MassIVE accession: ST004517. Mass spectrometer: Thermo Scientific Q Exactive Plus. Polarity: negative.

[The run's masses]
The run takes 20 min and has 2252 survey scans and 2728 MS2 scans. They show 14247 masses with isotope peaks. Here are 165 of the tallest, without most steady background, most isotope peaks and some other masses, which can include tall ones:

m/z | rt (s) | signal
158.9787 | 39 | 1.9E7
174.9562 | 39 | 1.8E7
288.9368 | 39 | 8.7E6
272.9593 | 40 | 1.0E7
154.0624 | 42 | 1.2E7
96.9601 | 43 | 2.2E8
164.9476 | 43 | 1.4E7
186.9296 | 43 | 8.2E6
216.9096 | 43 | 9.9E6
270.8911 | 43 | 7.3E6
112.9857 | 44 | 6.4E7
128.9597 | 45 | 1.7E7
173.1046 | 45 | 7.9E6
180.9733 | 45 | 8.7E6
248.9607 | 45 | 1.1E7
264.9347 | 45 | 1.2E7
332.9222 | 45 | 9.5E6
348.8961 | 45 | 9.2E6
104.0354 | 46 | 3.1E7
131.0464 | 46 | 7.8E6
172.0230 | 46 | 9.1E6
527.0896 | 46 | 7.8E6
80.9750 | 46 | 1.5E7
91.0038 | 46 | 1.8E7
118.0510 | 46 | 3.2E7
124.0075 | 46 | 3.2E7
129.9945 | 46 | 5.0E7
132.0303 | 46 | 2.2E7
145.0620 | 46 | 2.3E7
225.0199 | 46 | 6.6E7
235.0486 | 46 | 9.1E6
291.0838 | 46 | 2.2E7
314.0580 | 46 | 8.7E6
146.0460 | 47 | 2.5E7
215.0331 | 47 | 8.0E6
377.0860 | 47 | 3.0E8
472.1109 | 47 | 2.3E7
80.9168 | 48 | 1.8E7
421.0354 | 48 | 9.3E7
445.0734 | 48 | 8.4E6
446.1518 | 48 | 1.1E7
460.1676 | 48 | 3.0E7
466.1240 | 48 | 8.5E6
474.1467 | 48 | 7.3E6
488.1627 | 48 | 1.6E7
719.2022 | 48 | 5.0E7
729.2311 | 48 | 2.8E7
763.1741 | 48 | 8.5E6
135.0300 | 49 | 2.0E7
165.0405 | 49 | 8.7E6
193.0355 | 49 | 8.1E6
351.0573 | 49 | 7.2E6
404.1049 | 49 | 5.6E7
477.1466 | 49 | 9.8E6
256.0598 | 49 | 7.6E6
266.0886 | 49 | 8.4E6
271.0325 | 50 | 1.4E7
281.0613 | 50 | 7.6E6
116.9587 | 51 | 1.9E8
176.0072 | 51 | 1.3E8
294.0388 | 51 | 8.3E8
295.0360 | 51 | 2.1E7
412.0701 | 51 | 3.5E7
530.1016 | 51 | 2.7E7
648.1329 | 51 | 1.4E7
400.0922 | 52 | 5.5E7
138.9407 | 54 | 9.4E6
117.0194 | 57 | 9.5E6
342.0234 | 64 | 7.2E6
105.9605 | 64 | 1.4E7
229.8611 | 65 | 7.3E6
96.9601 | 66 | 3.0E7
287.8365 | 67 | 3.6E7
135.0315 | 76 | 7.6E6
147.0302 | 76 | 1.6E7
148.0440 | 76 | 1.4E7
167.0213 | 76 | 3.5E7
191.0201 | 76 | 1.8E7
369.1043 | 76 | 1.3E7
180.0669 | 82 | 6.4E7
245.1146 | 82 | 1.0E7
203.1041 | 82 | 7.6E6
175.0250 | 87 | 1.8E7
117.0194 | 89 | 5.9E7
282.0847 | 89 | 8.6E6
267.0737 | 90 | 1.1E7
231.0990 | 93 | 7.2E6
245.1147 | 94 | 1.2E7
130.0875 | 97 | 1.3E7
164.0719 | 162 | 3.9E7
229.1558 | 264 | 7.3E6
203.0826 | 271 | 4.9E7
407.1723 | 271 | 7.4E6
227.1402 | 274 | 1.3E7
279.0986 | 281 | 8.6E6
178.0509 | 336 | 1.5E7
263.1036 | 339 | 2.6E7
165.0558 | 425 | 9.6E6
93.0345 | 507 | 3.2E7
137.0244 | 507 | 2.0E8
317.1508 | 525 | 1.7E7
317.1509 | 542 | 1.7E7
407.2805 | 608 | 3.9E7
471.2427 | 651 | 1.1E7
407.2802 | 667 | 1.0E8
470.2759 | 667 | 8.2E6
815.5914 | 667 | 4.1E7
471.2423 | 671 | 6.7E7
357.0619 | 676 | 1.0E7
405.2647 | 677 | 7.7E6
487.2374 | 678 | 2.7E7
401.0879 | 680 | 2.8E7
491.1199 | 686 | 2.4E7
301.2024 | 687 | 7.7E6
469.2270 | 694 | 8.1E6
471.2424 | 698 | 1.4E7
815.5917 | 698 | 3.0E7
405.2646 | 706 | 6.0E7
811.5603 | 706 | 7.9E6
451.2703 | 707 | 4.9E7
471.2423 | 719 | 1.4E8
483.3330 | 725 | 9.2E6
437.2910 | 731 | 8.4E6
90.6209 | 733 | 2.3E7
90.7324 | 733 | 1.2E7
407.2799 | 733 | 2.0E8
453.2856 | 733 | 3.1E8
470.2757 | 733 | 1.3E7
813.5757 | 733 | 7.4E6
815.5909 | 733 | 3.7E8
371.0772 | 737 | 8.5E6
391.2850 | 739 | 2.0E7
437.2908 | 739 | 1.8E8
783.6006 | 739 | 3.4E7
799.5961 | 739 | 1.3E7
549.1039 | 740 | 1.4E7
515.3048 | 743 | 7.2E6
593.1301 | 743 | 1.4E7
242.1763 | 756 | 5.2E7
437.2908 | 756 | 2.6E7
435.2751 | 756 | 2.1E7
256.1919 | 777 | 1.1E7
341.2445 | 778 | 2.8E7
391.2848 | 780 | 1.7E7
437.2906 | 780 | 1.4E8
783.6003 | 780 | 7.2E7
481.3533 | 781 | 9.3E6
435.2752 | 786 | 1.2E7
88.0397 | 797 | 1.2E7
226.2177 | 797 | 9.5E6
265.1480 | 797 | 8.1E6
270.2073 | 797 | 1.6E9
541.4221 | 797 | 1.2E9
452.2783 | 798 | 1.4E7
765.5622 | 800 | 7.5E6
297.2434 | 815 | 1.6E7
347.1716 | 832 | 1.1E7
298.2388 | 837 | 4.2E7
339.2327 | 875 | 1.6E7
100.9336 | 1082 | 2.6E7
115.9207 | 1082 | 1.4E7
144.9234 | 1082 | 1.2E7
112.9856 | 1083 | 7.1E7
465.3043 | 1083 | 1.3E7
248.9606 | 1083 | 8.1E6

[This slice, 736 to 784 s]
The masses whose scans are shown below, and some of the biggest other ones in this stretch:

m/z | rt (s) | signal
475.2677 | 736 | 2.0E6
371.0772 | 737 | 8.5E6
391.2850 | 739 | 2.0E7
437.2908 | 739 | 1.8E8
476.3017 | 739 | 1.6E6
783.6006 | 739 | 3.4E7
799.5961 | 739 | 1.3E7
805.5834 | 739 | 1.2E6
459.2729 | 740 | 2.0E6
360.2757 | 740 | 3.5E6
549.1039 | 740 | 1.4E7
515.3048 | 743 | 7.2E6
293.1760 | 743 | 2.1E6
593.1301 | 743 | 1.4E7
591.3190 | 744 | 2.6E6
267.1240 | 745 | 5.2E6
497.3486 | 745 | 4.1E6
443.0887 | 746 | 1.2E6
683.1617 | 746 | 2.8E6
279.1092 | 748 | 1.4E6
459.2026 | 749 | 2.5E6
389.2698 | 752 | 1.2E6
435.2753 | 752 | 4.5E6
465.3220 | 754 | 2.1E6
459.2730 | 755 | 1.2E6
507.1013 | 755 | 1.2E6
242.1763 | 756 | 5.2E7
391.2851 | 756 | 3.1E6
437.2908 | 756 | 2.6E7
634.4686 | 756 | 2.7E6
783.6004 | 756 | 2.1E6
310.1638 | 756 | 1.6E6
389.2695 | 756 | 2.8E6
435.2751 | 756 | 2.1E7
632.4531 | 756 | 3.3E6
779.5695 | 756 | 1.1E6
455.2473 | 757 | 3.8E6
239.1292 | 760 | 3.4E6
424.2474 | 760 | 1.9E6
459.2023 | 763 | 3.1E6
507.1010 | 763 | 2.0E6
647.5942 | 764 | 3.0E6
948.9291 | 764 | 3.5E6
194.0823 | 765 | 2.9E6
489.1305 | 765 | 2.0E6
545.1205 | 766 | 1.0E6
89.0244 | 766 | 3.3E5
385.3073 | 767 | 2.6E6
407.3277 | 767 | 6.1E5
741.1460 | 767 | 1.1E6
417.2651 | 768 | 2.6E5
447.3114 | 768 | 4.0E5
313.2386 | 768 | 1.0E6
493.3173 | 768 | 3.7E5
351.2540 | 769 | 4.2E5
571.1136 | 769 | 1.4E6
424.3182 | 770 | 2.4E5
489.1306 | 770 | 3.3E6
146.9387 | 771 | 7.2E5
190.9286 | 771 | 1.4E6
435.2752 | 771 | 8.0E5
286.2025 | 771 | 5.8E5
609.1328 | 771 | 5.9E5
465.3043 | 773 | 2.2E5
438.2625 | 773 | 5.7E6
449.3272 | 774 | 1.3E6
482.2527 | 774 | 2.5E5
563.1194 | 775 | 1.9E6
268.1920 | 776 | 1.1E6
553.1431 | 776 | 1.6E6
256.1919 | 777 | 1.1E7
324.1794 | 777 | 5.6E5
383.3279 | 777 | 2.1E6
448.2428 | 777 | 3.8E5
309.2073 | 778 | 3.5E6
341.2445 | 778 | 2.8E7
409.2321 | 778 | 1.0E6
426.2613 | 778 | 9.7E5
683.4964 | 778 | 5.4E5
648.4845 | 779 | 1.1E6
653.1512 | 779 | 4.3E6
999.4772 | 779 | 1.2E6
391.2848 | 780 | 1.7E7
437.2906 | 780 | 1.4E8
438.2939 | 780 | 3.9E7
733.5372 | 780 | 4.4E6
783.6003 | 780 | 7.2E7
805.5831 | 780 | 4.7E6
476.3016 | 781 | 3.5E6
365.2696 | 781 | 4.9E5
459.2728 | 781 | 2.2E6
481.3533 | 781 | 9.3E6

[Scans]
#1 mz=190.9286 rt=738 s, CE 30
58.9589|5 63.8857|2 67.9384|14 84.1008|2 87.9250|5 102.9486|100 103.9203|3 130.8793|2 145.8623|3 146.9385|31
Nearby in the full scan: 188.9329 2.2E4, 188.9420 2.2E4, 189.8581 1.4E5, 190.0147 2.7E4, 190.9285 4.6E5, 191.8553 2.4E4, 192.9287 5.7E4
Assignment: Likely inorganic or metal-containing ion. Confidence 0.80.

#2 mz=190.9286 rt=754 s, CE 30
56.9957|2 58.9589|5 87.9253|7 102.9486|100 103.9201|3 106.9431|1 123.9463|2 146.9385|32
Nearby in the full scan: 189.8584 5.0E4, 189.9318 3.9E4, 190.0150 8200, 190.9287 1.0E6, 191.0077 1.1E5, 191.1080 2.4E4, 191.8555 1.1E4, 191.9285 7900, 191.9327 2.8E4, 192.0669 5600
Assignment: Likely inorganic or metal-containing ion. Confidence 0.80.

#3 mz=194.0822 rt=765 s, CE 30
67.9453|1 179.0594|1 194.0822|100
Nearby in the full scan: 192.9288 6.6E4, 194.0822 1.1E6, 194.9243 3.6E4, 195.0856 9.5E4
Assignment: Ion formula probably C10H12NO3-. This scan alone may not settle the call.

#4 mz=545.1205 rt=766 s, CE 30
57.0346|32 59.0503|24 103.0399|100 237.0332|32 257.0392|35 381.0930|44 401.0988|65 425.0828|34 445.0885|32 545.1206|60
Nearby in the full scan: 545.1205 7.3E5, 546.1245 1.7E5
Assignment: Not annotated.

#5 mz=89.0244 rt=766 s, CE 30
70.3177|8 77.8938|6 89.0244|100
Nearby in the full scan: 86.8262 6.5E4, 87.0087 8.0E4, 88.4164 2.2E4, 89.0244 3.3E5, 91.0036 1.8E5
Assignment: Ion formula C3H5O3-; adduct and structure open. This scan alone may not settle the call.

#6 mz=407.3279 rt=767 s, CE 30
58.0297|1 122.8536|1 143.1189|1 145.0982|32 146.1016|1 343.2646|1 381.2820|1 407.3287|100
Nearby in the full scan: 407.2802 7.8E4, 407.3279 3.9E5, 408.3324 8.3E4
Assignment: C24H43N2O3-; most likely C24H44N2O3 as [M-H]-. No structure assigned. Confidence 0.98.
Peak assignments: 143.1189 = C7H15N2O- | 145.0982 = C6H13N2O2- | 407.3287 = C24H43N2O3- (precursor)

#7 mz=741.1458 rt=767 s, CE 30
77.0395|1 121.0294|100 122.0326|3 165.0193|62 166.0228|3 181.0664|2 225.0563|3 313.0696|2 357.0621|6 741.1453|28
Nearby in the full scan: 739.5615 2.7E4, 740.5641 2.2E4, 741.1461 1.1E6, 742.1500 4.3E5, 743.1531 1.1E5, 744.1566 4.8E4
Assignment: [M-H]- of C38H30O16; best candidate, uncertain: O=C(O)c1ccc(C(=O)OCCOC(=O)c2ccc(C(=O)OCCOC(=O)c3ccc(C(=O)OCCOC(=O)c4ccc(C(=O)O)cc4)cc3)cc2)cc1. Confidence 0.56.
Chance of each structure for C38H30O16 [M-H]-: O=C(O)c1ccc(C(=O)OCCOC(=O)c2ccc(C(=O)OCCOC(=O)c3ccc(C(=O)OCCOC(=O)c4ccc(C(=O)O)cc4)cc3)cc2)cc1 56% | O=C(O)c1cccc(C(=O)OCCOC(=O)c2cccc(C(=O)OCCOC(=O)c3cccc(C(=O)OCCOC(=O)c4cccc(C(=O)O)c4)c3)c2)c1 (in silico) 3% | something else 41%
Peak assignments: 121.0294 = C7H5O2- | 165.0193 = C8H5O4- | 357.0621 = C18H13O8- | 741.1453 = C38H29O16- (precursor)

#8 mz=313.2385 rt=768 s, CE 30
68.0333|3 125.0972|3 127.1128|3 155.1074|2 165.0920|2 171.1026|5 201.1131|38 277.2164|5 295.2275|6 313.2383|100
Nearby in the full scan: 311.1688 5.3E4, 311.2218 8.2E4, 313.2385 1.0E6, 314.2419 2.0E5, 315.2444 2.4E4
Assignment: C18H34O4, seen as [M-H]-: FA 18:1;O2.
Peak assignments: 125.0972 = C8H13O- | 127.1128 = C8H15O- | 155.1074 = C9H15O2- | 165.0920 = C10H13O2- | 171.1026 = C9H15O3- | 201.1131 = C10H17O4- | 277.2164 = C18H29O2- | 295.2275 = C18H31O3- | 313.2383 = C18H33O4- (precursor)

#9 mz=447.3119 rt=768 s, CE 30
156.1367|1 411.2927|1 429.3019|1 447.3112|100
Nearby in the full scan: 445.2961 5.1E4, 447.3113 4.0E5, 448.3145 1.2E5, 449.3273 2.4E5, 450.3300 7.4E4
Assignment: C27H43O5-; most likely C27H44O5 as [M-H]-. No structure assigned.

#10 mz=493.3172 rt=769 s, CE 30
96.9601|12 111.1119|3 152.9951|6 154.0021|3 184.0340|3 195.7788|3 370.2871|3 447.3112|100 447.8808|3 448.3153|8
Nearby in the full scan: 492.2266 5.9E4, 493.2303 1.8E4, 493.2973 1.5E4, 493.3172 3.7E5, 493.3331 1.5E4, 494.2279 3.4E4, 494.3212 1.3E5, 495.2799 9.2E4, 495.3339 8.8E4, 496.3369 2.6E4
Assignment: Elutes with scan 9, and together they fit one molecule, C27H44O5, as [M-H]- there and [M+HCOO]- here. That would make the ion C28H45O7-.
Peak assignments: 447.3112 = C27H43O5-

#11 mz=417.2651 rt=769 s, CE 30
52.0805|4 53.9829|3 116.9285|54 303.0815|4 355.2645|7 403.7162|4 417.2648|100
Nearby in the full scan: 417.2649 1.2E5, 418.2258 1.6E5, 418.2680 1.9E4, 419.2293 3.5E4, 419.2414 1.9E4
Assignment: Ion formula probably C25H37O5-. This scan alone may not settle the call.

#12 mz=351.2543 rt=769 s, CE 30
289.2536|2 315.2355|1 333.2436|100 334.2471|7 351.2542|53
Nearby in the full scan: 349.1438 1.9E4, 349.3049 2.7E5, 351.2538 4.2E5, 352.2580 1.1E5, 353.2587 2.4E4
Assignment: C21H35O4-; most likely C21H36O4 as [M-H]-. No structure assigned. Confidence 0.95.
Peak assignments: 333.2436 = C21H33O3- | 351.2542 = C21H35O4- (precursor)

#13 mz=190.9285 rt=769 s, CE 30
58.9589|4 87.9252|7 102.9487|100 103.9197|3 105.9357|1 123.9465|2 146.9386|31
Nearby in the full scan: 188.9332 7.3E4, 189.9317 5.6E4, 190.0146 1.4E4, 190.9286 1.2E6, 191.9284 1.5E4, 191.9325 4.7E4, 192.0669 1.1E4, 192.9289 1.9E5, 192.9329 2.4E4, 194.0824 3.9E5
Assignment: Likely inorganic or metal-containing ion. Confidence 0.80.

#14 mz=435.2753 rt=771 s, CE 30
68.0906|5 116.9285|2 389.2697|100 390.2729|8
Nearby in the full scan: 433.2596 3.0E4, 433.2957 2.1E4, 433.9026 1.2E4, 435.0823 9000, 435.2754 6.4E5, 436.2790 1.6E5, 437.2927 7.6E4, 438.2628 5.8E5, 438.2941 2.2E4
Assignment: Ion formula C25H39O6-; adduct and structure open. Confidence 1.00.
Peak assignments: 389.2697 = C24H37O4-

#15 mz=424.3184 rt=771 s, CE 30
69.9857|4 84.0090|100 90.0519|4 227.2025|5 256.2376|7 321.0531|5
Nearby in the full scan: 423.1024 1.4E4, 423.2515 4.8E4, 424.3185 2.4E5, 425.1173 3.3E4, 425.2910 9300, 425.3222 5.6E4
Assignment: Formula candidates: C23H42N3O4-, score 0.28.

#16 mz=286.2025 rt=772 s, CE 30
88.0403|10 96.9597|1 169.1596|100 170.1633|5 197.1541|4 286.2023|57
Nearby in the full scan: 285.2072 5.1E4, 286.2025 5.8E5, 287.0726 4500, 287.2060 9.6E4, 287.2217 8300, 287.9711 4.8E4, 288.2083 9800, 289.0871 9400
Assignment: Ion formula C15H28NO4-; adduct and structure open. Confidence 0.97.
Peak assignments: 88.0403 = C3H6NO2- | 169.1596 = C11H21O- | 197.1541 = C12H21O2- | 286.2023 = C15H28NO4- (precursor)

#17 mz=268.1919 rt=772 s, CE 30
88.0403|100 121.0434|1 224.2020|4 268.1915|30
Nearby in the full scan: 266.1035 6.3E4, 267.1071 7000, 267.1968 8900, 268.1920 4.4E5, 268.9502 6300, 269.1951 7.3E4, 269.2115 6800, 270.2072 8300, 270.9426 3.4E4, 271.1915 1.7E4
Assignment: Ion formula C15H26NO3-; adduct and structure open. Confidence 0.96.
Peak assignments: 88.0403 = C3H6NO2- | 224.2020 = C14H26NO- | 268.1915 = C15H26NO3- (precursor)

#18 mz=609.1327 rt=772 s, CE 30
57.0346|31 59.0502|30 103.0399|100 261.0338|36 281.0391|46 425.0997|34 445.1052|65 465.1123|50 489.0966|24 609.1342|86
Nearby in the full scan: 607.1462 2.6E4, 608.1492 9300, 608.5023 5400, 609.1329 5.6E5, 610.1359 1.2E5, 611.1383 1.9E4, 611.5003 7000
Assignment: Unknown.

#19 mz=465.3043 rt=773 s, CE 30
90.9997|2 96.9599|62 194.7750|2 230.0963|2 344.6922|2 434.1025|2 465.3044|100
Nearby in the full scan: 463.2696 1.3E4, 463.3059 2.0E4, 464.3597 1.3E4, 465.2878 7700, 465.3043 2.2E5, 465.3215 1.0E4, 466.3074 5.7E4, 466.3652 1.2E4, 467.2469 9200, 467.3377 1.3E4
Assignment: [M-H]- of C27H46O4S; best candidate, uncertain: cholesterol sulfate, CC(C)CCCC(C)C1CCC2C3CC=C4CC(OS(=O)(=O)O)CCC4(C)C3CCC12C. Confidence 0.58.
Chance of each structure for C27H46O4S [M-H]-: cholesterol sulfate, CC(C)CCCC(C)C1CCC2C3CC=C4CC(OS(=O)(=O)O)CCC4(C)C3CCC12C 58% | 5a-cholest-7-en-3b-ol sulfate, CC(C)CCCC(C)C1CCC2C3=CCC4CC(OS(=O)(=O)O)CCC4(C)C3CCC21C 4% | CC(CCC(C)(C)C)C1CCC2C3CC=C4CC(OS(=O)(=O)O)CCC4(C)C3CCC12C 3% | something else 35%
Peak assignments: 96.9599 = HO4S- | 465.3044 = C27H45O4S- (precursor)

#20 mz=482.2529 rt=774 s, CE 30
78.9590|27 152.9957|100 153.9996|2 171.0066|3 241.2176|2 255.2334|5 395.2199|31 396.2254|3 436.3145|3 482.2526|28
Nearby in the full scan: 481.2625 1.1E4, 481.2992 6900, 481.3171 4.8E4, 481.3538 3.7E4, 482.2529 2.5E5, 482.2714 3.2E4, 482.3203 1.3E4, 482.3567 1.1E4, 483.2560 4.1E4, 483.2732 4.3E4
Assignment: Tentatively the lipid LPS 15:0 (C21H42NO9P, [M-H]-). Confidence 0.54.
Peak assignments: 78.9590 = O3P- | 152.9957 = C3H6O5P- | 255.2334 = C16H31O2- | 395.2199 = C18H36O7P- | 482.2526 = C21H41NO9P- (precursor)

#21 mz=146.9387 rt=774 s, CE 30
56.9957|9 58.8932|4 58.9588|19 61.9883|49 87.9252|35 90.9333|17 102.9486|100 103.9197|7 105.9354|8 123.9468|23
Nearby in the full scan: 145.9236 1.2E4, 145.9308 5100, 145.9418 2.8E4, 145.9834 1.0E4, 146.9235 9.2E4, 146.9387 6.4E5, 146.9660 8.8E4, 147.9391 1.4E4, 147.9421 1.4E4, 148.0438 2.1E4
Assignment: Likely inorganic or metal-containing ion. Confidence 0.80.

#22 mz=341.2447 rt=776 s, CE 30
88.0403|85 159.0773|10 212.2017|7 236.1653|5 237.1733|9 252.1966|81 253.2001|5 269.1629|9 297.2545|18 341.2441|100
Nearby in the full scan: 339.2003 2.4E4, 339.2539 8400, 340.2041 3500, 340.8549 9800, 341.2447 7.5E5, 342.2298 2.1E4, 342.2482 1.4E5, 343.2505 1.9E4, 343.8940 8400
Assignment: Ion formula C18H33N2O4-; adduct and structure open. Confidence 0.99. Class: Carboxylic acids and derivatives.
Peak assignments: 88.0403 = C3H6NO2- | 159.0773 = C6H11N2O3- | 212.2017 = C13H26NO- | 236.1653 = C14H22NO2- | 237.1733 = C14H23NO2-• | 252.1966 = C15H26NO2- | 269.1629 = C14H23NO4-• | 297.2545 = C17H33N2O2- | 341.2441 = C18H33N2O4- (precursor)

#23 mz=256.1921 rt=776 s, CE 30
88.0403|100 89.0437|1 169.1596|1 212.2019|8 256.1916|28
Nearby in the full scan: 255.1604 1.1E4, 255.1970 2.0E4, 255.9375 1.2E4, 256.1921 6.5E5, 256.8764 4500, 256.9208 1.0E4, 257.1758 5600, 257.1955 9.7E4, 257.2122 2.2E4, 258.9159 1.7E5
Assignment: C14H26NO3-; most likely C14H27NO3 as [M-H]-. No structure assigned. Confidence 0.89.
Chance of each structure for C14H27NO3 [M-H]-: 2-(undecanoylamino)propanoic acid, CCCCCCCCCCC(=O)NC(C)C(=O)O (in silico) 12% | N-Lauroylglycine, CCCCCCCCCCCC(=O)NCC(=O)O 3% | something else 85%
Peak assignments: 88.0403 = C3H6NO2- | 212.2019 = C13H26NO- | 256.1916 = C14H26NO3- (precursor)

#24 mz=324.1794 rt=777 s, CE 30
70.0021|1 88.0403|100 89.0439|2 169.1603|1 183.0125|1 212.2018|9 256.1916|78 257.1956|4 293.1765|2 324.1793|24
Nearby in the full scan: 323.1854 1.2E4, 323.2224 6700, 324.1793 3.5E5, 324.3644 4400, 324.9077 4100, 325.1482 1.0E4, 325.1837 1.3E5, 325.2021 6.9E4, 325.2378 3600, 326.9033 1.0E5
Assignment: Appears at about the same time as scan 23, and together they fit one molecule, C14H27NO3, as [M-H]- there and [M-H+HCOONa]- here. That would make the ion C15H27NNaO5-.
Peak assignments: 88.0403 = C3H6NO2- | 212.2018 = C13H26NO- | 256.1916 = C14H26NO3- | 324.1793 = C15H27NNaO5- (precursor)

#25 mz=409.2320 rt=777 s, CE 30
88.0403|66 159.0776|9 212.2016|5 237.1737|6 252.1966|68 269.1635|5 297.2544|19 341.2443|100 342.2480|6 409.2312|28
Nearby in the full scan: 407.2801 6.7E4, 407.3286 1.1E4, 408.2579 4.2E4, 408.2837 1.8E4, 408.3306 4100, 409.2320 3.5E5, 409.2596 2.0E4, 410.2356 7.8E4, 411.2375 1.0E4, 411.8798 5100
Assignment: Elutes with scan 22, and together they fit one molecule, C18H34N2O4, as [M-H]- there and [M-H+HCOONa]- here. That would make the ion C19H34N2NaO6-.
Peak assignments: 88.0403 = C3H6NO2- | 159.0776 = C6H11N2O3- | 212.2016 = C13H26NO- | 252.1966 = C15H26NO2- | 297.2544 = C17H33N2O2- | 341.2443 = C18H33N2O4- | 409.2312 = C19H34N2NaO6- (precursor)

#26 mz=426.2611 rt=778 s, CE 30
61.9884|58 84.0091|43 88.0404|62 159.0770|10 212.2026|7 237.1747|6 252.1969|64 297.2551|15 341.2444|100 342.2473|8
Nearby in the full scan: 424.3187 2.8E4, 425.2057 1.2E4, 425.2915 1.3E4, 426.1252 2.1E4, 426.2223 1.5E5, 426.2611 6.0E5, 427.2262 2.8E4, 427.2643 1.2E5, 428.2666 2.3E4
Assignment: Formula candidates: C21H36N3O6-, score 0.76. Assuming C21H36N3O6-: peaks explained: 341.2444 C18H33N2O4-, 297.2551 C17H33N2O2-, 252.1969 C15H26NO2-, 212.2026 C13H26NO-, 159.0770 C6H11N2O3-, 88.0404 C3H6NO2-, 84.0091 C3H2NO2-.

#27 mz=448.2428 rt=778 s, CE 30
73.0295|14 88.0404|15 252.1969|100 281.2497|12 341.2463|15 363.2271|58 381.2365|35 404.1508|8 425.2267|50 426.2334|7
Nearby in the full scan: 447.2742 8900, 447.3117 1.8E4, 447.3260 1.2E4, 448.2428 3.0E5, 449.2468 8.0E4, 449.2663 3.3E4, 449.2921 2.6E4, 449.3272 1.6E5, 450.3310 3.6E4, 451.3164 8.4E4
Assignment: No confident match or formula.

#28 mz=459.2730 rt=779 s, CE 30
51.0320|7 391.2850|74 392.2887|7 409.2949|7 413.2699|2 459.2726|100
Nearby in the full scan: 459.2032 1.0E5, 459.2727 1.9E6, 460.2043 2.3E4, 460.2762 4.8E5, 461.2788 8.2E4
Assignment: Ion formula C25H40NaO6-; adduct and structure open. This ion alone may not settle the call. Confidence 0.98.
Peak assignments: 391.2850 = C24H39O4- | 459.2726 = C25H40NaO6- (precursor)

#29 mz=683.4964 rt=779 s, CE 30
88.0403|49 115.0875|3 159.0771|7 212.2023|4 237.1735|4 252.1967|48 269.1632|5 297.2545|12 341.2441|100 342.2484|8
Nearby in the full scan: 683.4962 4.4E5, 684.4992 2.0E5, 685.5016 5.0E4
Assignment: Appears at about the same time as scan 25, and together they fit one molecule, C18H34N2O4, as [M-H+HCOONa]- there and [2M-H]- here. The ion is then C36H67N4O8-.
Peak assignments: 88.0403 = C3H6NO2- | 159.0771 = C6H11N2O3- | 212.2023 = C13H26NO- | 252.1967 = C15H26NO2- | 297.2545 = C17H33N2O2- | 341.2441 = C18H33N2O4-

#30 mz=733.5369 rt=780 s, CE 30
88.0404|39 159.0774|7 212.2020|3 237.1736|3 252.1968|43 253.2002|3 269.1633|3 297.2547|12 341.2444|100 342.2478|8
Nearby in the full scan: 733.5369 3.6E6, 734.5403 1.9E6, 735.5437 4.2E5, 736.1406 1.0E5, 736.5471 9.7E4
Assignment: Unknown.

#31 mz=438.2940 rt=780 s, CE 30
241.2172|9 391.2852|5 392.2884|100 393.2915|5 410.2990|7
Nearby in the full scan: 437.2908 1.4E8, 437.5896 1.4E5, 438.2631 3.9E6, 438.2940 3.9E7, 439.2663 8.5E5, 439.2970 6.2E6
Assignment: Ion formula C25H41O6-; adduct and structure open. The selected precursor is its M+1 isotope peak.

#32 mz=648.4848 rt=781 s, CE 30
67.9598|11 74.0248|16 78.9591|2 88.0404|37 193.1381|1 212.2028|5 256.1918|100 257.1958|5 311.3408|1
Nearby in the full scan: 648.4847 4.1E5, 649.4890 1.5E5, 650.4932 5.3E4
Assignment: Formula C38H67NO7 ([M-H]-), rings plus double bonds: 6. No structure assigned.
Peak assignments: 74.0248 = C2H4NO2- | 88.0404 = C3H6NO2- | 212.2028 = C13H26NO- | 256.1918 = C14H26NO3-

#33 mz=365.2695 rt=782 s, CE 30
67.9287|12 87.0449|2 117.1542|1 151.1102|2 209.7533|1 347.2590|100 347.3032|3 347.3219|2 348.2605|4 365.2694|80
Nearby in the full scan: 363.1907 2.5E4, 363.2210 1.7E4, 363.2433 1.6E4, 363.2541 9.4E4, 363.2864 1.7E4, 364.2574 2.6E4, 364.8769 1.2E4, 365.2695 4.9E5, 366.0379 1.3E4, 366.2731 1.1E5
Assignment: C22H37O4-; most likely C22H38O4 as [M-H]-. No structure assigned. This scan alone may not settle the call. Confidence 0.92.
Peak assignments: 347.2590 = C22H35O3- | 365.2694 = C22H37O4- (precursor)

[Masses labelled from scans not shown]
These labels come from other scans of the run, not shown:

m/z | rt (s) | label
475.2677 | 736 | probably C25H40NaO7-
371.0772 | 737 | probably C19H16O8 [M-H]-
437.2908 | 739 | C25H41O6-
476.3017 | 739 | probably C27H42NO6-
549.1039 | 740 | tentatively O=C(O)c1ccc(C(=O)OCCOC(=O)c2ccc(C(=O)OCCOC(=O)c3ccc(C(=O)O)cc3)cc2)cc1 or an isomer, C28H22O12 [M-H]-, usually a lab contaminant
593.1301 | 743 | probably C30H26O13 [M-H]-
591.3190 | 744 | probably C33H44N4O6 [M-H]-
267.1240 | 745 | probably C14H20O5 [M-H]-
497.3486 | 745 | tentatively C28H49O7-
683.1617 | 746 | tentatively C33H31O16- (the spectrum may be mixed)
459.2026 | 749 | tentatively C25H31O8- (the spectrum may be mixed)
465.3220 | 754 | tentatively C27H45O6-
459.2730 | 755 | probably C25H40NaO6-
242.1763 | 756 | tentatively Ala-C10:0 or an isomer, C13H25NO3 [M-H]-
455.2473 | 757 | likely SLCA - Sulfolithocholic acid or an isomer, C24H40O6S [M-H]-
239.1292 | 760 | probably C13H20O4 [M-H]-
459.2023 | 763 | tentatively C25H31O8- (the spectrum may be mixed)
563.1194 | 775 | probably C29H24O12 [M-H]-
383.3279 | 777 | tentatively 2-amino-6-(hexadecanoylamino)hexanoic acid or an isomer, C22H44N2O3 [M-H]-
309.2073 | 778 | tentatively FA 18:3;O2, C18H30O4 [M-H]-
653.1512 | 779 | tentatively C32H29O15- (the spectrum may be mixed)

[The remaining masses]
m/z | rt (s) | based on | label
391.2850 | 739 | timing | probably [M-H]- of the molecule that gives 437.2908 (C24H40O4)
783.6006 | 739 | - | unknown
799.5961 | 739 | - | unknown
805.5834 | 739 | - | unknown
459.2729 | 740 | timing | probably [M-H+HCOONa]- of the molecule that gives 437.2908 (C24H40O4)
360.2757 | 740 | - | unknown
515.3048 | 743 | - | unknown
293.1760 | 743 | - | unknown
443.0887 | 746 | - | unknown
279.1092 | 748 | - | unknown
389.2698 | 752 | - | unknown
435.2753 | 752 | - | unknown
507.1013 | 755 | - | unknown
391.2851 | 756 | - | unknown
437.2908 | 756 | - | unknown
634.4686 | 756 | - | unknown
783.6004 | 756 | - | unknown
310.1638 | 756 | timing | probably [M-H+HCOONa]- of the molecule that gives 242.1763 (tentatively Ala-C10:0 or an isomer)
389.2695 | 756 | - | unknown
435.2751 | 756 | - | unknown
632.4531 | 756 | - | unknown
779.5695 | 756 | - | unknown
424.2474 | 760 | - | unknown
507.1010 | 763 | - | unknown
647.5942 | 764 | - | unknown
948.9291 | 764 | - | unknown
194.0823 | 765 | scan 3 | tentatively C10H12NO3-
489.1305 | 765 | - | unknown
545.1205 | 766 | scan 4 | unknown
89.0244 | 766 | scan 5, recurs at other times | probably C3H5O3- (perhaps background, or a peak's tail)
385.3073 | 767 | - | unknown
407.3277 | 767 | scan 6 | probably C24H44N2O3 [M-H]-
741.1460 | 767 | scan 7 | tentatively O=C(O)c1ccc(C(=O)OCCOC(=O)c2ccc(C(=O)OCCOC(=O)c3ccc(C(=O)OCCOC(=O)c4ccc(C(=O)O)cc4)cc3)cc2)cc1, C38H30O16 [M-H]-, usually a lab contaminant
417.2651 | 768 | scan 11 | tentatively C25H37O5-
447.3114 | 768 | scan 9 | probably C27H44O5 [M-H]-
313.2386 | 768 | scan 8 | putatively FA 18:1;O2, C18H34O4 [M-H]-
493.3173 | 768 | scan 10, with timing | probably [M+HCOO]- of the molecule that gives 447.3114 (C27H44O5)
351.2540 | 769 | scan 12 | probably C21H36O4 [M-H]-
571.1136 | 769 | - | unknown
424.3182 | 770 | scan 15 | unknown
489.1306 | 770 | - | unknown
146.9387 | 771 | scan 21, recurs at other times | probably an inorganic or metal-containing ion (perhaps background, or a peak's tail)
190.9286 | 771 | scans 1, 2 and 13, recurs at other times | probably an inorganic or metal-containing ion (perhaps background, or a peak's tail)
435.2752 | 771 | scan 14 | C25H39O6-
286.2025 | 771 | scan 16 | C15H28NO4-
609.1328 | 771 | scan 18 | unknown
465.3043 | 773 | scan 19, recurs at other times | tentatively cholesterol sulfate, C27H46O4S [M-H]- (perhaps background, or a peak's tail)
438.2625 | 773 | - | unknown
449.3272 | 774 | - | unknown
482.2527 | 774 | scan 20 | tentatively LPS 15:0, C21H42NO9P [M-H]-
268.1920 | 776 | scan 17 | C15H26NO3-
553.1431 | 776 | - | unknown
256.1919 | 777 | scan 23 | probably C14H27NO3 [M-H]-
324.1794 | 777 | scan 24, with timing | probably [M-H+HCOONa]- of the molecule that gives 256.1919 (C14H27NO3)
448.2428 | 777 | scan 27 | unknown
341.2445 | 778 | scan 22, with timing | probably [M-H]- of the molecule that gives 409.2321 (C18H34N2O4)
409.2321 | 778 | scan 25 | probably C18H34N2O4 [M-H+HCOONa]-
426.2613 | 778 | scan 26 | unknown
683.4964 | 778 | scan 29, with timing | probably [2M-H]- of the molecule that gives 409.2321 (C18H34N2O4)
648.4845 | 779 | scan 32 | probably C38H67NO7 [M-H]-
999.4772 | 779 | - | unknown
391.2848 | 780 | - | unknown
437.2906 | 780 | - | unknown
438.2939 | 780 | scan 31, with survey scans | probably an isotope peak of 437.2906
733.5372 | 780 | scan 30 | unknown
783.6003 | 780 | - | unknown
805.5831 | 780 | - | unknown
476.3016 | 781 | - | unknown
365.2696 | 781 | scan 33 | probably C22H38O4 [M-H]-
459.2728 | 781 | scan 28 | probably C25H40NaO6-
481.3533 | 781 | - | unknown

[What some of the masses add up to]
- At 739 s, 3 masses probably come from one molecule, C24H40O4: 437.2908 [M+HCOO]-, 391.2850 [M-H]- and 459.2729 [M-H+HCOONa]-.
- At 756 s, 2 masses probably come from one molecule, tentatively Ala-C10:0 or an isomer (C13H25NO3): 242.1763 [M-H]- and 310.1638 [M-H+HCOONa]-.
- At 768 s, 2 masses probably come from one molecule, C27H44O5: 447.3114 [M-H]- and 493.3173 [M+HCOO]-.
- At 777 s, 2 masses probably come from one molecule, C14H27NO3: 256.1919 [M-H]- and 324.1794 [M-H+HCOONa]-.
- At 778 s, 3 masses probably come from one molecule, C18H34N2O4: 409.2321 [M-H+HCOONa]-, 341.2445 [M-H]- and 683.4964 [2M-H]-.